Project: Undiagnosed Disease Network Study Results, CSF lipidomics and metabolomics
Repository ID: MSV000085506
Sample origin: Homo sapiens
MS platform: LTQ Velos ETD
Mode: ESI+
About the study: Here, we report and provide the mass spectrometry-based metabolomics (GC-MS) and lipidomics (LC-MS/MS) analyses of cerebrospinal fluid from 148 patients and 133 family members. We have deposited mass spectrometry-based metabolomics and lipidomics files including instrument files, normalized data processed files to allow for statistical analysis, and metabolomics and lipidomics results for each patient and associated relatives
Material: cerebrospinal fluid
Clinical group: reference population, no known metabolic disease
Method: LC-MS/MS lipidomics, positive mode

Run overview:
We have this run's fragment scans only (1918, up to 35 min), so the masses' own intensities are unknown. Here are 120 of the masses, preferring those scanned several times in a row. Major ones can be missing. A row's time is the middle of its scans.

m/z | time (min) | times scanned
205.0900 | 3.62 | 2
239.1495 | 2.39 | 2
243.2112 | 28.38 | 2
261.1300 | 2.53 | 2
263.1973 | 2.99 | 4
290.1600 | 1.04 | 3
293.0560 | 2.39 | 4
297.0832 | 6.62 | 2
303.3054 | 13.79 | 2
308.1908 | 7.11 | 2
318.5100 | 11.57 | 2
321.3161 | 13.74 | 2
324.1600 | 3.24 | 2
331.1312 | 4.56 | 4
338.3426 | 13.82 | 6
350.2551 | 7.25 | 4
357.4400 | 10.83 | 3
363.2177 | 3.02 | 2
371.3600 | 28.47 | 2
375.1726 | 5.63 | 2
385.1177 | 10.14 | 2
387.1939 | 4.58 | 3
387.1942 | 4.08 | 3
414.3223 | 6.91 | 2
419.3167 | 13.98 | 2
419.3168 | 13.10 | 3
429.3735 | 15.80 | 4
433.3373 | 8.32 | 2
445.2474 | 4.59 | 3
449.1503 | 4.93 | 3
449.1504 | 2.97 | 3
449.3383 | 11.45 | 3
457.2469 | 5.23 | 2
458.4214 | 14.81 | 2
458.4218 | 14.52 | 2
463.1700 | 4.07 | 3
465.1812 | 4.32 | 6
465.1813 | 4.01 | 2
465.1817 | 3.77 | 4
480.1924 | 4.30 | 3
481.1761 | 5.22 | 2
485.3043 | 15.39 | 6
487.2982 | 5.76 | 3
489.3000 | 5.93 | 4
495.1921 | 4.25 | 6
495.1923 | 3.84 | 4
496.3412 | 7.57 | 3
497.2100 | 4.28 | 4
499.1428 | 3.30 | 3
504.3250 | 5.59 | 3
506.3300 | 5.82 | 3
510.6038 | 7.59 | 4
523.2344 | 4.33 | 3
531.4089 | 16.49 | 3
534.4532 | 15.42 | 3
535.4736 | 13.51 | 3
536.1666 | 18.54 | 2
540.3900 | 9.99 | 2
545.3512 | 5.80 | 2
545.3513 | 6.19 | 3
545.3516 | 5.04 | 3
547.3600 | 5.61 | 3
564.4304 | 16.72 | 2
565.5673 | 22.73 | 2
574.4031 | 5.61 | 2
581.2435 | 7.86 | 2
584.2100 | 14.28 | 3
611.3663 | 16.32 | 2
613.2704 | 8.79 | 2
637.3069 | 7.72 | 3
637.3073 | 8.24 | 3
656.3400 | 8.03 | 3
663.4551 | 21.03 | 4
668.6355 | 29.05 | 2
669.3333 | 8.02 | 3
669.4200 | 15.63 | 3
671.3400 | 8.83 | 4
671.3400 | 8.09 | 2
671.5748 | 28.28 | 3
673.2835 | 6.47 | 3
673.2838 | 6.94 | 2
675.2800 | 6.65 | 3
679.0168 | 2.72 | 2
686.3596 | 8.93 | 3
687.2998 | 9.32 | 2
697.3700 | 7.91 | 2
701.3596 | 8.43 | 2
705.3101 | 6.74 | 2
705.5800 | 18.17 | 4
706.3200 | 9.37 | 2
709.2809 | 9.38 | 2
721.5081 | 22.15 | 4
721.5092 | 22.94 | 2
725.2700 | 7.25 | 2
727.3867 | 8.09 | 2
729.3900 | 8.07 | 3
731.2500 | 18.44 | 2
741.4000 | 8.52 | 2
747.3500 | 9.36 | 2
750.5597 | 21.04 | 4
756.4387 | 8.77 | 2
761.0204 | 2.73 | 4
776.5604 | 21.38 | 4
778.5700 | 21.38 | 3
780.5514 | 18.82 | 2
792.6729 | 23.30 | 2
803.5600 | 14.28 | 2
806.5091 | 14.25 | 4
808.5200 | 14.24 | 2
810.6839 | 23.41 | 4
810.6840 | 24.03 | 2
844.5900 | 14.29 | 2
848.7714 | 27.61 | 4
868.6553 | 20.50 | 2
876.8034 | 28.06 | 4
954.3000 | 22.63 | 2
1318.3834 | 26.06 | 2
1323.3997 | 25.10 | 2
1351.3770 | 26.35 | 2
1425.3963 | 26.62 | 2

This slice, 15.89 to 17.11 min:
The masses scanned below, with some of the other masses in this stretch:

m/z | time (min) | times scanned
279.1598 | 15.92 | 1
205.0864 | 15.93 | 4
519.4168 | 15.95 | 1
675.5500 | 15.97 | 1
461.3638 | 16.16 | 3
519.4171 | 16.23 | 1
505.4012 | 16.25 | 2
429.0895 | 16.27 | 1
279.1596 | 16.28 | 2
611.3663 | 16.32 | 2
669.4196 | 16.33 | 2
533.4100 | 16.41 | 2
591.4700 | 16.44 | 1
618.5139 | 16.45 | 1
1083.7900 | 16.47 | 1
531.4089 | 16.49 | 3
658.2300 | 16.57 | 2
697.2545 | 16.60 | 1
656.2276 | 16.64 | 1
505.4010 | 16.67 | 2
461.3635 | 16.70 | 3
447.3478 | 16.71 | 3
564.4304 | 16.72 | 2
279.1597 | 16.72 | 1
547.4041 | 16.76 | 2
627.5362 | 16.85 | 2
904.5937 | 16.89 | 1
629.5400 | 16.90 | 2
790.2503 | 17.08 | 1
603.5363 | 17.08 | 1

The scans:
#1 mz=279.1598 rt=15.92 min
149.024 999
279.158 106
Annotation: C16H23O4+; most likely C16H22O4 as [M+H]+. No structure assigned. Estimated probability 0.74. Likely class: Benzene and substituted derivatives.
Peaks: 149.024 C8H5O3+ | 279.158 C16H23O4+ (precursor)

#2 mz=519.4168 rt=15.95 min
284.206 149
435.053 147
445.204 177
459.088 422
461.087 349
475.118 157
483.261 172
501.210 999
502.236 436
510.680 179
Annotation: Tentative composition C31H55N2O4+. This scan alone may not settle the call.

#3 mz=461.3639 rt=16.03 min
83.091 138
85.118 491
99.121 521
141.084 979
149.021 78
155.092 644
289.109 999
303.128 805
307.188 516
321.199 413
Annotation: Composition C29H49O4+; not identified further. This scan alone may not settle the call. Some main peaks are unassigned, so the spectrum may be mixed.

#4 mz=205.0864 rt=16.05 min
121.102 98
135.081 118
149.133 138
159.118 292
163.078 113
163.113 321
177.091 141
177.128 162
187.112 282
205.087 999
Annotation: Tentative composition C12H13O3+. This scan alone may not settle the call.

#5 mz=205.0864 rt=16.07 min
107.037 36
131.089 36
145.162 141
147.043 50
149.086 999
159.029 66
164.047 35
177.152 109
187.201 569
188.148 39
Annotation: Tentative composition C12H13O3+. This scan alone may not settle the call. Some main peaks are unassigned, so the spectrum may be mixed.

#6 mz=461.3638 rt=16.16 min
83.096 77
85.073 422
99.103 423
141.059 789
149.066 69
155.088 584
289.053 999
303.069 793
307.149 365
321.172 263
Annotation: Composition C29H49O4+; not identified further. This scan alone may not settle the call. Some main peaks are unassigned, so the spectrum may be mixed.

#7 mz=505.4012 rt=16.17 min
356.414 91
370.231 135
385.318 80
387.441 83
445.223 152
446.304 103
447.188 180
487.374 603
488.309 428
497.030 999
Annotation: Tentative composition C30H53N2O4+. This scan alone may not settle the call. Some main peaks are unassigned, so the spectrum may be mixed.

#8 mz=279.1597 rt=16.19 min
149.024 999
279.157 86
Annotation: C16H23O4+; most likely C16H22O4 as [M+H]+. No structure assigned. Estimated probability 0.84.
Peaks: 149.024 C8H5O3+ | 279.157 C16H23O4+ (precursor)

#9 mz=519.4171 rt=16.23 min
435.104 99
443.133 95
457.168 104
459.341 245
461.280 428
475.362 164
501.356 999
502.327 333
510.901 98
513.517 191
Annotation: Tentative composition C31H55N2O4+. This scan alone may not settle the call.

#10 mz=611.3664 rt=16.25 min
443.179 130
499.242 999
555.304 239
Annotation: Tentative composition C40H52O3P+. Estimated probability 0.66.
Possible structures for C40H51O3P [M+H]+ (probability): 0.10 CC(C)(C)c1ccc(OP(Oc2ccc(-c3ccccc3)cc2)Oc2ccc(C(C)(C)C)cc2C(C)(C)C)c(C(C)(C)C)c1 (in silico) | 0.90 something else
Peaks: 443.179 C28H28O3P+ | 499.242 C32H36O3P+ | 555.304 C36H44O3P+ (C4H8 lost)

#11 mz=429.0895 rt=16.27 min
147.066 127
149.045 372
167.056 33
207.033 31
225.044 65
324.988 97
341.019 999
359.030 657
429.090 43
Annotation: Reads as siloxane background ion. Estimated probability 0.95.

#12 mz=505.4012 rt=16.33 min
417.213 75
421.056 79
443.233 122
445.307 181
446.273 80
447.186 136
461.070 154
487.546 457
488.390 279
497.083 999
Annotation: Tentative composition C30H53N2O4+. This scan alone may not settle the call. Some main peaks are unassigned, so the spectrum may be mixed.

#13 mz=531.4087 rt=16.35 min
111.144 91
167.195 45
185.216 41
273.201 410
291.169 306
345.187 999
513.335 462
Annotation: Tentative composition C30H59O5S+. This scan alone may not settle the call. Some main peaks are unassigned, so the spectrum may be mixed.

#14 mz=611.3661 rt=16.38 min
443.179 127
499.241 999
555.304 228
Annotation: Tentative composition C40H52O3P+. Estimated probability 0.66. Likely class: Benzene and substituted derivatives.
Possible structures for C40H51O3P [M+H]+ (probability): 0.10 CC(C)(C)c1ccc(OP(Oc2ccc(-c3ccccc3)cc2)Oc2ccc(C(C)(C)C)cc2C(C)(C)C)c(C(C)(C)C)c1 (in silico) | 0.90 something else
Peaks: 443.179 C28H28O3P+ | 499.241 C32H36O3P+ | 555.304 C36H44O3P+ (C4H8 lost)

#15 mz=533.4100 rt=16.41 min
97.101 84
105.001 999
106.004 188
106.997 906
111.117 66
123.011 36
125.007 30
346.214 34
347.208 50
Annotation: Fragments with one fitting formula: 111.117 C8H15+, 97.101 C7H13+. No confident formula. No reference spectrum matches.

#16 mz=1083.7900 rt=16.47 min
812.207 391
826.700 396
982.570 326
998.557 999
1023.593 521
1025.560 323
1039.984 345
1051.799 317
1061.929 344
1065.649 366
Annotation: Tentative composition C60H116NaO10S2+. Another ion of the same compound would help confirm this.

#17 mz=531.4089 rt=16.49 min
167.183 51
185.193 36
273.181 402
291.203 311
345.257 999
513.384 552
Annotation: Tentative composition C30H59O5S+. This scan alone may not settle the call. Some main peaks are unassigned, so the spectrum may be mixed.

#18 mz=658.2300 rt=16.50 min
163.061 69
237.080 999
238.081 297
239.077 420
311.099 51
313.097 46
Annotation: Tentative formulas, best first: C37H40NO6S2+, score 0.12. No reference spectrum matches.

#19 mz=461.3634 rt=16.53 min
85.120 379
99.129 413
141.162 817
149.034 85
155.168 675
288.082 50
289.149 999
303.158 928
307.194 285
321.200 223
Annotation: Composition C29H49O4+; not identified further. This scan alone may not settle the call. Some main peaks are unassigned, so the spectrum may be mixed.

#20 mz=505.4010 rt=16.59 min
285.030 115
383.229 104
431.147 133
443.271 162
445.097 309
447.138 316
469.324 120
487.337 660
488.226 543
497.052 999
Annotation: Tentative composition C30H53N2O4+. This scan alone may not settle the call. Some main peaks are unassigned, so the spectrum may be mixed.

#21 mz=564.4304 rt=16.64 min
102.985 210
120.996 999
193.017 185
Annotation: Composition C30H62NO6S+; not identified further. Estimated probability 0.92.
Peaks: 102.985 C3H3O2S+ | 120.996 C3H5O3S+ | 193.017 C6H9O5S+

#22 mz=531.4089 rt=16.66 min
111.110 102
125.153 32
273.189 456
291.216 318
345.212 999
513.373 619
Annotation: Tentative composition C30H59O5S+. This scan alone may not settle the call. Estimated probability 0.79.
Peaks: 273.189 C15H29O2S+ | 291.216 C19H31S+ | 345.212 C18H33O4S+

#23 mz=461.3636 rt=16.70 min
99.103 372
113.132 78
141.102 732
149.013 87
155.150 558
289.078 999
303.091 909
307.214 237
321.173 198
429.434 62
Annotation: Composition C29H49O4+; not identified further. This scan alone may not settle the call. Some main peaks are unassigned, so the spectrum may be mixed.

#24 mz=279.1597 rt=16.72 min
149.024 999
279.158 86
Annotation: Tentatively Dibutyl phthalate, CCCCOC(=O)c1ccccc1C(=O)OCCCC or a related isomer (C16H22O4, [M+H]+). Estimated probability 0.52.
Peaks: 149.024 C8H5O3+ | 279.158 C16H23O4+ (precursor)

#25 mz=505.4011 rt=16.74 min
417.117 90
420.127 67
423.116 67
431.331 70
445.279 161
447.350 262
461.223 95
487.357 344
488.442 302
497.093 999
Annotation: Tentative composition C30H53N2O4+. This scan alone may not settle the call. Some main peaks are unassigned, so the spectrum may be mixed.

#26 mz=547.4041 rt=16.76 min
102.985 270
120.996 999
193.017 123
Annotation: Tentative composition C30H59O6S+. Estimated probability 0.88.
Peaks: 102.985 C3H3O2S+ | 120.996 C3H5O3S+ | 193.017 C6H9O5S+

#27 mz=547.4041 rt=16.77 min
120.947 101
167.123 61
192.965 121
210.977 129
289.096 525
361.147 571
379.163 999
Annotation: Tentative composition C30H59O6S+. This scan alone may not settle the call. Some main peaks are unassigned, so the spectrum may be mixed.

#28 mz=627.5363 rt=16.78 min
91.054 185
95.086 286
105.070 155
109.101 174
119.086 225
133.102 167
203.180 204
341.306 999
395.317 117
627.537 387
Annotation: Tentative composition C41H71O4+.
Peaks: 91.054 C7H7+ | 95.086 C7H11+ | 105.070 C8H9+ | 109.101 C8H13+ | 119.086 C9H11+ | 133.102 C10H13+ | 203.180 C15H23+ | 341.306 C21H41O3+ | 395.317 C24H43O4+ | 627.537 C41H71O4+ (precursor)

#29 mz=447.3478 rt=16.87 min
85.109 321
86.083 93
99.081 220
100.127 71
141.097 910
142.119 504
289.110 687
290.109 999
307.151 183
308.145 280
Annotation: Tentative composition C28H47O4+. Some main peaks are unassigned, so the spectrum may be mixed.

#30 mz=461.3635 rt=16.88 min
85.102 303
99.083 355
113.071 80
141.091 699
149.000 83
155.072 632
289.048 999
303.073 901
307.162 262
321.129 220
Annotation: Composition C29H49O4+; not identified further. This scan alone may not settle the call. Some main peaks are unassigned, so the spectrum may be mixed.

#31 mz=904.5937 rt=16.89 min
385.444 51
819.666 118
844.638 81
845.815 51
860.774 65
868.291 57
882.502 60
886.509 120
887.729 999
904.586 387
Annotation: Tentative composition C47H87NO13P+. Some main peaks are unassigned, so the spectrum may be mixed.

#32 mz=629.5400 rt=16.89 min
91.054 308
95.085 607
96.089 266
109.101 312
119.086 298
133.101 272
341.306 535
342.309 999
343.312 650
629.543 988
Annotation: Fragments with one fitting formula: 133.101 C10H13+, 119.086 C9H11+, 109.101 C8H13+, 95.085 C7H11+, 91.054 C7H7+. Often a marker: 91.054 (benzyl or tropylium); isomers are possible. No confident formula. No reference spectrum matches.

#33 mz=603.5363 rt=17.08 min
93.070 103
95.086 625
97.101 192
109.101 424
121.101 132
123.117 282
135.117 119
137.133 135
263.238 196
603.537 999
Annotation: C39H71O4+; most likely C39H72O5 as [M+H-H2O]+. No structure assigned. Estimated probability 0.92. Likely class: Glycerolipids.
Peaks: 93.070 C7H9+ | 95.086 C7H11+ | 97.101 C7H13+ | 109.101 C8H13+ | 121.101 C9H13+ | 123.117 C9H15+ | 135.117 C10H15+ | 137.133 C10H17+ | 263.238 C18H31O+ | 603.537 C39H71O4+ (precursor)

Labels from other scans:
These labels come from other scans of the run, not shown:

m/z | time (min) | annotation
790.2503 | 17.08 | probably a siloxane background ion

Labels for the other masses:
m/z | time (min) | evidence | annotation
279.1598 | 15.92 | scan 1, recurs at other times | probably C16H22O4 [M+H]+ (perhaps background, or a peak's tail)
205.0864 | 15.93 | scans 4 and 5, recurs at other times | tentatively C12H13O3+ (perhaps background, or a peak's tail)
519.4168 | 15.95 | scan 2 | tentatively C31H55N2O4+
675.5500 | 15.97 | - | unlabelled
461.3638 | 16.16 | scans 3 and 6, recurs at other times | probably C29H49O4+ (the spectrum may be mixed) (perhaps background, or a peak's tail)
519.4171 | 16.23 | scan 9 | tentatively C31H55N2O4+
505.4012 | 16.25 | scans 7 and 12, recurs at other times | tentatively C30H53N2O4+ (the spectrum may be mixed) (perhaps background, or a peak's tail)
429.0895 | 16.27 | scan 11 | probably a siloxane background ion
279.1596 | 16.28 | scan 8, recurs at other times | probably C16H22O4 [M+H]+ (perhaps background, or a peak's tail)
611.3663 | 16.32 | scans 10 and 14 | tentatively C40H52O3P+
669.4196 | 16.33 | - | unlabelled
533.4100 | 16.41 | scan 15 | unlabelled
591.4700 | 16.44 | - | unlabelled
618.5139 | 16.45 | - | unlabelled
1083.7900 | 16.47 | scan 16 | tentatively C60H116NaO10S2+
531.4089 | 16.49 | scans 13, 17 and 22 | tentatively C30H59O5S+ (the spectrum may be mixed)
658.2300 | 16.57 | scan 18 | unlabelled
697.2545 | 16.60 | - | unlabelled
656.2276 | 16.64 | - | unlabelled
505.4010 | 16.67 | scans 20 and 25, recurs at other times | tentatively C30H53N2O4+ (the spectrum may be mixed) (perhaps background, or a peak's tail)
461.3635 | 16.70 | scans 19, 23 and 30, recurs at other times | probably C29H49O4+ (the spectrum may be mixed) (perhaps background, or a peak's tail)
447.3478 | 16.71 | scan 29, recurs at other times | tentatively C28H47O4+ (the spectrum may be mixed) (perhaps background, or a peak's tail)
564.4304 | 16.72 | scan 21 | C30H62NO6S+
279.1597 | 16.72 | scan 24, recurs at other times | tentatively Dibutyl phthalate or an isomer, C16H22O4 [M+H]+, usually a lab contaminant (perhaps background, or a peak's tail)
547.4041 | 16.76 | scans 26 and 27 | tentatively C30H59O6S+
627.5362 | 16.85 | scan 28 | tentatively C41H71O4+
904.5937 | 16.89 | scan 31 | tentatively C47H87NO13P+ (the spectrum may be mixed)
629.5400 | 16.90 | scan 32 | unlabelled
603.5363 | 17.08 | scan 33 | probably C39H72O5 [M+H-H2O]+